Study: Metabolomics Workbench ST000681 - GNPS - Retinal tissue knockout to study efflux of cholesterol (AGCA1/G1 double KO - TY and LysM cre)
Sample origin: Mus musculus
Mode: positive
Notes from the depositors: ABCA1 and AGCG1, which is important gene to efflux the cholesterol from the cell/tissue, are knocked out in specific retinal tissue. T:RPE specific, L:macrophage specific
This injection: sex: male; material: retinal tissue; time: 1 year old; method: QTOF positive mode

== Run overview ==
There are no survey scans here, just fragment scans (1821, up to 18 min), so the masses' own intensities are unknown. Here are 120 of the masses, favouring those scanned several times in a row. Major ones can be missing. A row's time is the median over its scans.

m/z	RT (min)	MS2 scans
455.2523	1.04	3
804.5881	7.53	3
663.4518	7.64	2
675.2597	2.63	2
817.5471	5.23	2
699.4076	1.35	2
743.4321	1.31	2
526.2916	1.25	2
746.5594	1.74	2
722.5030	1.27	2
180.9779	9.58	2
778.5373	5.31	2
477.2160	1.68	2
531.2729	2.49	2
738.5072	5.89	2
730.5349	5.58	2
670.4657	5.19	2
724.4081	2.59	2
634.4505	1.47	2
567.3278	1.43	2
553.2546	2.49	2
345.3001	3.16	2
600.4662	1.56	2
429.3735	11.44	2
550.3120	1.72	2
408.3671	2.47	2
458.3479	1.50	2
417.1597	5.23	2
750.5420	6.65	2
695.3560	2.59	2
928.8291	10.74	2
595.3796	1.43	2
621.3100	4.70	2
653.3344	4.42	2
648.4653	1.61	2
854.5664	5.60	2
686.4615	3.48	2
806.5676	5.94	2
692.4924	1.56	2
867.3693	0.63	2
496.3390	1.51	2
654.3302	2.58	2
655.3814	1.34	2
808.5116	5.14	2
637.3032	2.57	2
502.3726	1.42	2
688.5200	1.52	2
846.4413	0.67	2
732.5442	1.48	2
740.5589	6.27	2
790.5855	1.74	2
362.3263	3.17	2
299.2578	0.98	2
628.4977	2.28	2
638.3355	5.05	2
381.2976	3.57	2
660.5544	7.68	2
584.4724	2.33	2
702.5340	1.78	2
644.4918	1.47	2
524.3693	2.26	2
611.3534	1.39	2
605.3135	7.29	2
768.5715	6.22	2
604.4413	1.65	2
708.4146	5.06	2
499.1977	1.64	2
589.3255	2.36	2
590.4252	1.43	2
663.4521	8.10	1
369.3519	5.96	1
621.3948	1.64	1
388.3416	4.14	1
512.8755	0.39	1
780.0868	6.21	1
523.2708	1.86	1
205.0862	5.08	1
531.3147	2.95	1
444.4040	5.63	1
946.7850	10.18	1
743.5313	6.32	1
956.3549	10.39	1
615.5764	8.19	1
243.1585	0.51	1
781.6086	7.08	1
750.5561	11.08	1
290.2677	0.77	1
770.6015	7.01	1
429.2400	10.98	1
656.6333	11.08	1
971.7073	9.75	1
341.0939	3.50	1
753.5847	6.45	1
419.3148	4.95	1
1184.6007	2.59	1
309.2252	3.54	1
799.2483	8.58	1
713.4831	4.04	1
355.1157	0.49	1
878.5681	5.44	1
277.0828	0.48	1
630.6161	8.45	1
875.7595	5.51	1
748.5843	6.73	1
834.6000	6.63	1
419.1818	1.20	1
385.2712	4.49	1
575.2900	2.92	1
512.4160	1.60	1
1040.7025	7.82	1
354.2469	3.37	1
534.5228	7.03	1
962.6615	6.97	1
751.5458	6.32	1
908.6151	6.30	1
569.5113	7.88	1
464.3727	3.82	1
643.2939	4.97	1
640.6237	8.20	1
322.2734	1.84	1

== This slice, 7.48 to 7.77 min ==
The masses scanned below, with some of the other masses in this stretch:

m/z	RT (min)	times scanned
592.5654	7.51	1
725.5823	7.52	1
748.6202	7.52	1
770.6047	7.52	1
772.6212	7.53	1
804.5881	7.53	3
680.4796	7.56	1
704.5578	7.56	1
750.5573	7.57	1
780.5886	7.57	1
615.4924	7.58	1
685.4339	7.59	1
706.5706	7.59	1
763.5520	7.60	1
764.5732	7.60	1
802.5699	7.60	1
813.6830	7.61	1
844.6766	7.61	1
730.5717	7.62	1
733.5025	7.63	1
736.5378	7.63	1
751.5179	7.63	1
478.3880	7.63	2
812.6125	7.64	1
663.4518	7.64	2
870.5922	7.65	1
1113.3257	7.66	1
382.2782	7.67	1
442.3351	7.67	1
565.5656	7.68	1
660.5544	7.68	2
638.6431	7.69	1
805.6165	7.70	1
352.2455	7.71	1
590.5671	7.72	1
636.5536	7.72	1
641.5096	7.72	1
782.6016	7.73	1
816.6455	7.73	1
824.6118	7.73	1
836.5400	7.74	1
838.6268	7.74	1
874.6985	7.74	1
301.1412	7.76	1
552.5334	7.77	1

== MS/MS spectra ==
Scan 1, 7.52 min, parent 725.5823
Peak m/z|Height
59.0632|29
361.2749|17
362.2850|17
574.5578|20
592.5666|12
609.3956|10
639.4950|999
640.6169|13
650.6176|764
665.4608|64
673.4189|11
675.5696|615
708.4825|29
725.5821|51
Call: Tentative composition C45H77N2O5+. Another ion of the same compound would help confirm this.

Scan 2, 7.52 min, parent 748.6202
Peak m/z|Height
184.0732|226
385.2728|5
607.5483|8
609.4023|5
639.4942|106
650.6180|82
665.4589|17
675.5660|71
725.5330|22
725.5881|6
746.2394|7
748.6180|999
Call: Lipid: PC O-34:0 (C42H86NO7P, [M+H]+).
Peak assignments: 184.0732 = C5H15NO4P+; 748.6180 = C42H87NO7P+ (precursor)

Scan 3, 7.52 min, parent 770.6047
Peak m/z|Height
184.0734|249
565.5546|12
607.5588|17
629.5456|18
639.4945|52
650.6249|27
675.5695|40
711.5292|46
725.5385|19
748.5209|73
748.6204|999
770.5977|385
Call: Appears at about the same time as scan 2, and together they fit one molecule, C42H86NO7P, as [M+H]+ there and [M+Na]+ here. The ion is then C42H86NNaO7P+.

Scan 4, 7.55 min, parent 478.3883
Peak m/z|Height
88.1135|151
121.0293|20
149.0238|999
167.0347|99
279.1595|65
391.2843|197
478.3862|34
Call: Tentative composition C29H52NO4+.
Peak assignments: 149.0238 = C8H5O3+; 167.0347 = C8H7O4+; 279.1595 = C16H23O4+; 391.2843 = C24H39O4+ loss of C5H13N; 478.3862 = C29H52NO4+ (precursor)

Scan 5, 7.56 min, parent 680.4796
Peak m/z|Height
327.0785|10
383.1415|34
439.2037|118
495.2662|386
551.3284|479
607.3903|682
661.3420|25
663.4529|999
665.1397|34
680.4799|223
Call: [M+NH4]+ of C42H63O4P, probably Tris(2,4-di-tert-butylphenyl)phosphate, CC(C)(C)c1ccc(OP(=O)(Oc2ccc(C(C)(C)C)cc2C(C)(C)C)Oc2ccc(C(C)(C)C)cc2C(C)(C)C)c(C(C)(C)C)c1. Likely class: Organic phosphoric acids and derivatives.
Peak assignments: 439.2037 = C26H32O4P+; 495.2662 = C30H40O4P+; 551.3284 = C34H48O4P+; 607.3903 = C38H56O4P+ loss of C4H11N; 663.4529 = C42H64O4P+ loss of NH3; 680.4799 = C42H67NO4P+ (precursor)
Possible structures for C42H63O4P [M+NH4]+ (probability): Tris(2,4-di-tert-butylphenyl)phosphate, CC(C)(C)c1ccc(OP(=O)(Oc2ccc(C(C)(C)C)cc2C(C)(C)C)Oc2ccc(C(C)(C)C)cc2C(C)(C)C)c(C(C)(C)C)c1, p=73%; tris(3,5-ditert-butylphenyl) phosphate, CC(C)(C)c1cc(OP(=O)(Oc2cc(C(C)(C)C)cc(C(C)(C)C)c2)Oc2cc(C(C)(C)C)cc(C(C)(C)C)c2)cc(C(C)(C)C)c1, p=4%; not listed, p=23%

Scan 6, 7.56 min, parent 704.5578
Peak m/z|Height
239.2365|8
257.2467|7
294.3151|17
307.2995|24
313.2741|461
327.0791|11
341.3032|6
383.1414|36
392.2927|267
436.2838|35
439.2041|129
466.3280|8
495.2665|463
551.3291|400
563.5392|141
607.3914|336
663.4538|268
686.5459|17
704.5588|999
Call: The ion is C39H79NO7P+.

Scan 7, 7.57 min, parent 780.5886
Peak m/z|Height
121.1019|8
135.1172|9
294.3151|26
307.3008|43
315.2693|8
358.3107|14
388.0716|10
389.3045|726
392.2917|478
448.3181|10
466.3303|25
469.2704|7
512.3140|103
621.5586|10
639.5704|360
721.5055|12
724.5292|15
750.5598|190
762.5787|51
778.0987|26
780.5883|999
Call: A weak lead: PE O-40:5, C45H82NO7P, [M+H]+.
Peak assignments: 307.3008 = C21H39O+; 389.3045 = C25H41O3+; 392.2917 = C20H43NO4P+; 512.3140 = C27H47NO6P+; 639.5704 = C43H75O3+; 750.5598 = C44H79O7P+•; 762.5787 = C45H81NO6P+ loss of H2O; 780.5883 = C45H83NO7P+ (precursor)

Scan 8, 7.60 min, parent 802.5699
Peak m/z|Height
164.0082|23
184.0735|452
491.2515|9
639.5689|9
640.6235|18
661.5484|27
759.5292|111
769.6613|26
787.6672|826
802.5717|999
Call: Appears at about the same time as scan 7, and the two masses fit one molecule, C45H82NO7P, as [M+H]+ there and [M+Na]+ here. The ion is then C45H82NNaO7P+.

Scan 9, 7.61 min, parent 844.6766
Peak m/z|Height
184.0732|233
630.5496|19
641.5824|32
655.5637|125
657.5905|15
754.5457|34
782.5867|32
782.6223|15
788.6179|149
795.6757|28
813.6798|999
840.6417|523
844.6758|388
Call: The ion is C48H95NO8P+.

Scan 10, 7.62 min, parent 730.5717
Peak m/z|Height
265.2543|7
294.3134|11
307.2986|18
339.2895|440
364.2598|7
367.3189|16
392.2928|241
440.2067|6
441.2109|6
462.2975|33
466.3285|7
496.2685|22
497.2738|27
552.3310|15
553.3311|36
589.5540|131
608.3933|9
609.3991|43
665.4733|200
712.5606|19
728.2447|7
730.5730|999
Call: A weak lead: PE O-36:2, C41H80NO7P, [M+H]+.
Peak assignments: 307.2986 = C21H39O+; 339.2895 = C21H39O3+; 392.2928 = C20H43NO4P+; 462.2975 = C23H45NO6P+; 589.5540 = C39H73O3+; 730.5730 = C41H81NO7P+ (precursor)

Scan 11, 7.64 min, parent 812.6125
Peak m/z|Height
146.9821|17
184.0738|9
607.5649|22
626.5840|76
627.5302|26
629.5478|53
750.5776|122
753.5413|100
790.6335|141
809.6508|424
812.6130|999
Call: The ion is C44H88NNaO8P+.

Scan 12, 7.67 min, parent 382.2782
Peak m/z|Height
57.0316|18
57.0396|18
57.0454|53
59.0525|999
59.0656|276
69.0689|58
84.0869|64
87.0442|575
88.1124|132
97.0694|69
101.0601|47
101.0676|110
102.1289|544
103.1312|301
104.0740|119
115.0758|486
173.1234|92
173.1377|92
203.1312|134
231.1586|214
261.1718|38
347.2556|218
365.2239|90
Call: Fragments with one fitting formula: 102.1289 C6H16N+, 88.1124 C5H14N+, 87.0442 C4H7O2+, 57.0454 C2H5N2+.

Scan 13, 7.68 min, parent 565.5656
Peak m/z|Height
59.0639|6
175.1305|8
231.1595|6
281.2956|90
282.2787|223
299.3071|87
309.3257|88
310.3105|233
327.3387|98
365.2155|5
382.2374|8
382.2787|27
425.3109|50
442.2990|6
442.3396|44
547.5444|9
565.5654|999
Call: [M+H]+ of C36H72N2O2; probably N-[2-(hexadecanoylamino)ethyl]octadecanamide, CCCCCCCCCCCCCCCCCC(=O)NCCNC(=O)CCCCCCCCCCCCCCC or a near isomer.
Peak assignments: 281.2956 = C18H37N2+; 282.2787 = C18H36NO+; 299.3071 = C18H39N2O+; 309.3257 = C20H41N2+; 310.3105 = C20H40NO+; 327.3387 = C20H43N2O+; 565.5654 = C36H73N2O2+ (precursor)

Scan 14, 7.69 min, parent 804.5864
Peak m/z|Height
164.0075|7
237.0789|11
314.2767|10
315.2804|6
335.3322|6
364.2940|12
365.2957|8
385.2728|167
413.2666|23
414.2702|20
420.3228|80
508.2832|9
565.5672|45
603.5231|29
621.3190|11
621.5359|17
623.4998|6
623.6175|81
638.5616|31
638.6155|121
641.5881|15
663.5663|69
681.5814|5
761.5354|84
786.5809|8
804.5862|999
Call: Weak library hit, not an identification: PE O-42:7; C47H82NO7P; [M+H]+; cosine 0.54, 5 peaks.

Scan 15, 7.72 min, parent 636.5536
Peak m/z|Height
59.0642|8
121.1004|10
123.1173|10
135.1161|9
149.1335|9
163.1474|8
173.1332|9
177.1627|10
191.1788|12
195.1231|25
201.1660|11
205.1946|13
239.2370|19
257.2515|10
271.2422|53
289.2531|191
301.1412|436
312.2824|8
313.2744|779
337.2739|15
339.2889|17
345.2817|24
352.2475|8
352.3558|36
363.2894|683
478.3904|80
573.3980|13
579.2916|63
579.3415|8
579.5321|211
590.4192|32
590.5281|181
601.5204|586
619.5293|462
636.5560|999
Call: [M+NH4]+ of DG 16:0_20:3, C39H70O5 (rule-based lipid annotation). Double-bond positions are not determined.
Peak assignments: 271.2422 = C20H31+; 289.2531 = C20H33O+; 313.2744 = C19H37O3+; 363.2894 = C23H39O3+; 478.3904 = C29H52NO4+; 590.5281 = C38H70O4+•; 601.5204 = C39H69O4+ loss of H2O + NH3; 619.5293 = C39H71O5+ loss of NH3; 636.5560 = C39H74NO5+ (precursor)

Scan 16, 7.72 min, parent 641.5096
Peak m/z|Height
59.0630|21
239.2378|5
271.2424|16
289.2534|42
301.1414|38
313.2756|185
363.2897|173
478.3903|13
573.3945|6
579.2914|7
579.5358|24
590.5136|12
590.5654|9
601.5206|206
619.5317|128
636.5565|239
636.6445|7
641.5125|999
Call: Appears at about the same time as scan 15, and together they fit one molecule, C39H70O5, as [M+NH4]+ there and [M+Na]+ here. So this ion is probably C39H70NaO5+.
Peak assignments: 271.2424 = C20H31+; 289.2534 = C20H33O+; 301.1414 = C16H22NaO4+; 313.2756 = C19H37O3+; 641.5125 = C39H70NaO5+ (precursor)

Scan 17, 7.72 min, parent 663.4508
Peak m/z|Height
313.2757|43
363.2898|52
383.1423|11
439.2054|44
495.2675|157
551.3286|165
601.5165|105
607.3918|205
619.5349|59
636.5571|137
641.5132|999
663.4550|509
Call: Elutes with scan 5, and together they fit one molecule, C42H63O4P, as [M+NH4]+ there and [M+H]+ here. The ion is then C42H64O4P+.

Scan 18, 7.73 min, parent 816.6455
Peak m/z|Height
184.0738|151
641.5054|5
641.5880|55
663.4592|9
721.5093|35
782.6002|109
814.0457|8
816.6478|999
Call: PC 38:1, C46H90NO8P, [M+H]+; phosphatidylcholine by its class-specific fragments. Only the total of carbons and double bonds is known.
Peak assignments: 184.0738 = C5H15NO4P+; 641.5880 = C43H77O3+; 816.6478 = C46H91NO8P+ (precursor)

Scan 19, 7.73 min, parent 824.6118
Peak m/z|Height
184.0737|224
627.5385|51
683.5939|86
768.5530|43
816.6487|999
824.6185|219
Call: Tentative composition C47H87NO8P+. Much of the strong signal is not assigned to this ion.

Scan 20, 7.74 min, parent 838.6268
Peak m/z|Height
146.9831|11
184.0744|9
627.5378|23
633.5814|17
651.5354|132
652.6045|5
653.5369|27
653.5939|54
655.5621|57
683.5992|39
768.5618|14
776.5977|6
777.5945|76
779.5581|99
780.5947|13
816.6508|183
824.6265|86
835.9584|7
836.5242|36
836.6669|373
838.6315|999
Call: Appears at about the same time as scan 18, and the two masses fit one molecule, C46H90NO8P, as [M+H]+ there and [M+Na]+ here. The ion is then C46H90NNaO8P+.

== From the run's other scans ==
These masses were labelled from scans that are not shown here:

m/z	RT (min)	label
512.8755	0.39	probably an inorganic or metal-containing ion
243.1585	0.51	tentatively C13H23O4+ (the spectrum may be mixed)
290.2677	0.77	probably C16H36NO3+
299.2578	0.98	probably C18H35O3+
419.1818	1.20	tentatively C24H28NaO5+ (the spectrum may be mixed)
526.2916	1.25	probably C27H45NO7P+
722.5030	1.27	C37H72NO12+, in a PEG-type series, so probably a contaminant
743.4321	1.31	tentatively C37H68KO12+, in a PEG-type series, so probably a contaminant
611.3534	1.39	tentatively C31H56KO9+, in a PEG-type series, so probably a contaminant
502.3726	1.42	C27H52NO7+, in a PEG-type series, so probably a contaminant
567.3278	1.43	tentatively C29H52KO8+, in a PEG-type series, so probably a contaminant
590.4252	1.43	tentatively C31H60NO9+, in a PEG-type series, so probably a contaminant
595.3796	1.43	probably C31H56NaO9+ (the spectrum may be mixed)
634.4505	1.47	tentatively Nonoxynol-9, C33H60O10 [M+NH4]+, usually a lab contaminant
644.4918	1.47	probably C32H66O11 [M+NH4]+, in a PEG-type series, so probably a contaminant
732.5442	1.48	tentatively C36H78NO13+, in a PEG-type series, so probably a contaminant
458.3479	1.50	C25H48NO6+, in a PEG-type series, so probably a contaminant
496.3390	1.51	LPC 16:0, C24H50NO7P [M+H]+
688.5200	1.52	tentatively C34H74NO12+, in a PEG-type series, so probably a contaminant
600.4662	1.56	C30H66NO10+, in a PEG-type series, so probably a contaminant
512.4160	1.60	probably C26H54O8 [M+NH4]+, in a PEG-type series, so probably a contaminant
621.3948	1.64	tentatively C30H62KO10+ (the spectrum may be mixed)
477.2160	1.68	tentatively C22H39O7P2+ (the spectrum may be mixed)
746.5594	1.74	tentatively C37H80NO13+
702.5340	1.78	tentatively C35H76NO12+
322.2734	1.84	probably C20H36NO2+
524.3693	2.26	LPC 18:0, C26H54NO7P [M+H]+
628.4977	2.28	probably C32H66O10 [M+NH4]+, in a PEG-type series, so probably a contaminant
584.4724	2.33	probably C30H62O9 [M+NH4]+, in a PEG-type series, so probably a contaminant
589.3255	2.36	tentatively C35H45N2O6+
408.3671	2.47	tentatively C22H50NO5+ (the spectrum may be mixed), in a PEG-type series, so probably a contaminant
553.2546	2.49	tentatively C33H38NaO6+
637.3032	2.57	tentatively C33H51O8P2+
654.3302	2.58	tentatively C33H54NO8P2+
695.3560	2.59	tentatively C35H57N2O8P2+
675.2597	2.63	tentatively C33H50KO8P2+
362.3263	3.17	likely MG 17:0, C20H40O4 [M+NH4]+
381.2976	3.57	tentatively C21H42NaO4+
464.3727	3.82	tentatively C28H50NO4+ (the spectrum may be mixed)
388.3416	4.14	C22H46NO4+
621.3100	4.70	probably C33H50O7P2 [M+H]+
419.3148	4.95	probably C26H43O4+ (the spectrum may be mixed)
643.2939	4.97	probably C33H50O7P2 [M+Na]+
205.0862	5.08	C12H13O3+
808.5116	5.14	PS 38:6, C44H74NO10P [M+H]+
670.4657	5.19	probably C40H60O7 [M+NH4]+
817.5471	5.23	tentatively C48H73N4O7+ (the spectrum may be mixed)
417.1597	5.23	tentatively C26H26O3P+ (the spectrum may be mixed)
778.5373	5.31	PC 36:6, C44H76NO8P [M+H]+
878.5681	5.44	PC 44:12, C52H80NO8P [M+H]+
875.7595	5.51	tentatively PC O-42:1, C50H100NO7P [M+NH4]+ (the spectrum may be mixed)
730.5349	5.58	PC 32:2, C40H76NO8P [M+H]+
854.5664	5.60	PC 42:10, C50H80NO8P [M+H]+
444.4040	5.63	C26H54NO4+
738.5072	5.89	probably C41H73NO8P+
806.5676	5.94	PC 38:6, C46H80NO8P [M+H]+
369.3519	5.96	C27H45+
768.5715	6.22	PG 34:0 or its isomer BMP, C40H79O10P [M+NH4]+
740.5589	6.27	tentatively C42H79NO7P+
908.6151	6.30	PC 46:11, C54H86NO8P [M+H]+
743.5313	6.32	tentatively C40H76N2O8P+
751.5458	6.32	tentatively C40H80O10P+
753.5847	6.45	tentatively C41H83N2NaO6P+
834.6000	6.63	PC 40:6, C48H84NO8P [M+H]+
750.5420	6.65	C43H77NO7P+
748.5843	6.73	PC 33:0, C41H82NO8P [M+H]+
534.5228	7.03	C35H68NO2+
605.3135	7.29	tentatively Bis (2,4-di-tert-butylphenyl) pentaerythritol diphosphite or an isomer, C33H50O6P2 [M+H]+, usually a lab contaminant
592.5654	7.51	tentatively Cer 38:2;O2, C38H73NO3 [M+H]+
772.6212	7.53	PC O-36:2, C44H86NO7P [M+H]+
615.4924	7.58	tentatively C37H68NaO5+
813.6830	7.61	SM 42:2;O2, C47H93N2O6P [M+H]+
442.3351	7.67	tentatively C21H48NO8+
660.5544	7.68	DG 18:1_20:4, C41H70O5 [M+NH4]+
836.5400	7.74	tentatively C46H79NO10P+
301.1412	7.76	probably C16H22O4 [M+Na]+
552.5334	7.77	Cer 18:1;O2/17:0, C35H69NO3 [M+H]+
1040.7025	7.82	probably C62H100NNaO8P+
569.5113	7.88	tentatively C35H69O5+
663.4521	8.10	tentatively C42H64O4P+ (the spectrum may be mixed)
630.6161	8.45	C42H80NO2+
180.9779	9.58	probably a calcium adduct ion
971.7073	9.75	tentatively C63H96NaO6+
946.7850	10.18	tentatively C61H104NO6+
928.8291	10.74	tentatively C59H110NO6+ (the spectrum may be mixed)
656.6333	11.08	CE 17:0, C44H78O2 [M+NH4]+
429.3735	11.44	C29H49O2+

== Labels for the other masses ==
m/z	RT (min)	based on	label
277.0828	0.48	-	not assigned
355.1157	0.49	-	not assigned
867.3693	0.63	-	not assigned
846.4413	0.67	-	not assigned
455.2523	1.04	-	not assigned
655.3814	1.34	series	probably a PEG-type polymer or detergent, in a series with steps of C2H4O
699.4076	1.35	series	probably a PEG-type polymer or detergent, in a series with steps of C2H4O
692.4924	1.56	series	probably a PEG-type polymer or detergent, in a series with steps of C2H4O
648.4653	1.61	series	probably a PEG-type polymer or detergent, in a series with steps of C2H4O
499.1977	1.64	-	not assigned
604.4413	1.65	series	probably a PEG-type polymer or detergent, in a series with steps of C2H4O
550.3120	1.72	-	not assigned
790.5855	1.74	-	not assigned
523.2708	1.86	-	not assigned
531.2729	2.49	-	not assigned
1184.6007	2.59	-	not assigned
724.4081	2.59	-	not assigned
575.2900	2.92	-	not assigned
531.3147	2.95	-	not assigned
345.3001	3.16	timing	probably [M+H]+ of the molecule that gives 362.3263 (likely MG 17:0)
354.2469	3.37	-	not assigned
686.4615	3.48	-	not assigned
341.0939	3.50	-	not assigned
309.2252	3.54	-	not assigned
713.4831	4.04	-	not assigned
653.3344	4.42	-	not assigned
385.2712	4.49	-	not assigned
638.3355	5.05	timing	probably [M+NH4]+ of the molecule that gives 643.2939 (C33H50O7P2)
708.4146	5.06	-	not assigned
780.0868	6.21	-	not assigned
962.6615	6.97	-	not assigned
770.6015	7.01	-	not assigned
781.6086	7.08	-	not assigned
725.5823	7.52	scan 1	tentatively C45H77N2O5+
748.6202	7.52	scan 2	PC O-34:0, C42H86NO7P [M+H]+
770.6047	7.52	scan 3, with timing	probably [M+Na]+ of the molecule that gives 748.6202 (PC O-34:0)
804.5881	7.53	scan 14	not assigned
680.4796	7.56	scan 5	likely Tris(2,4-di-tert-butylphenyl)phosphate, C42H63O4P [M+NH4]+, usually a lab contaminant
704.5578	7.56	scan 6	probably C39H79NO7P+
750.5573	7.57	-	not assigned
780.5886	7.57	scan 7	tentatively PE O-40:5, C45H82NO7P [M+H]+
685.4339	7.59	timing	probably [M+Na]+ of the molecule that gives 680.4796 (likely Tris(2,4-di-tert-butylphenyl)phosphate), usually a lab contaminant
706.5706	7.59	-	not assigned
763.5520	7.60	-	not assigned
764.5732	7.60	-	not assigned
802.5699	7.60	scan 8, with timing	probably [M+Na]+ of the molecule that gives 780.5886 (tentatively PE O-40:5)
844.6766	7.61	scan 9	probably C48H95NO8P+
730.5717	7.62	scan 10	tentatively PE O-36:2, C41H80NO7P [M+H]+
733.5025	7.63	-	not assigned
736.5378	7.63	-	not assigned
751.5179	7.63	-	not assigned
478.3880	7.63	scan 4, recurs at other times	tentatively C29H52NO4+ (perhaps background, or a peak's tail)
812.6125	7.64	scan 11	probably C44H88NNaO8P+
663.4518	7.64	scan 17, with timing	probably [M+H]+ of the molecule that gives 680.4796 (likely Tris(2,4-di-tert-butylphenyl)phosphate), usually a lab contaminant
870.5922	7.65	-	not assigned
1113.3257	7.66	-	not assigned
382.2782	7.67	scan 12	not assigned
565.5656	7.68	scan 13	likely N-[2-(hexadecanoylamino)ethyl]octadecanamide or an isomer, C36H72N2O2 [M+H]+, usually a lab contaminant
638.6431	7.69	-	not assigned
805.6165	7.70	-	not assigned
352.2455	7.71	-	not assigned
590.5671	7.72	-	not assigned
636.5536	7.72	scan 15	DG 16:0_20:3, C39H70O5 [M+NH4]+
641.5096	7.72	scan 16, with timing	probably [M+Na]+ of the molecule that gives 636.5536 (DG 16:0_20:3)
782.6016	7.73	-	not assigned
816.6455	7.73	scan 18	PC 38:1, C46H90NO8P [M+H]+
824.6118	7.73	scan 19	tentatively C47H87NO8P+ (the spectrum may be mixed)
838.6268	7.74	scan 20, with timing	probably [M+Na]+ of the molecule that gives 816.6455 (PC 38:1)
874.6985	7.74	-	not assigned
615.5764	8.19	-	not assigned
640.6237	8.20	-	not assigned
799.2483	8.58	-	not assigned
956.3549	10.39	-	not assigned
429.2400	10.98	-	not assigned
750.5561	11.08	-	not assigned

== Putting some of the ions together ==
- At 3.17 min, 2 masses probably come from one molecule, likely MG 17:0 (C20H40O4): 362.3263 [M+NH4]+ and 345.3001 [M+H]+.
- At 4.97 min, 2 masses probably come from one molecule, C33H50O7P2: 643.2939 [M+Na]+ and 638.3355 [M+NH4]+.
- At 7.52 min, 2 masses probably come from one molecule, PC O-34:0 (C42H86NO7P): 748.6202 [M+H]+ and 770.6047 [M+Na]+.
- At 7.56 min, 3 masses probably come from one molecule, likely Tris(2,4-di-tert-butylphenyl)phosphate (C42H63O4P), usually a lab contaminant: 680.4796 [M+NH4]+, 663.4518 [M+H]+ and 685.4339 [M+Na]+.
- At 7.57 min, 2 masses probably come from one molecule, tentatively PE O-40:5 (C45H82NO7P): 780.5886 [M+H]+ and 802.5699 [M+Na]+.
- At 7.72 min, 2 masses probably come from one molecule, DG 16:0_20:3 (C39H70O5): 636.5536 [M+NH4]+ and 641.5096 [M+Na]+.
- At 7.73 min, 2 masses probably come from one molecule, PC 38:1 (C46H90NO8P): 816.6455 [M+H]+ and 838.6268 [M+Na]+.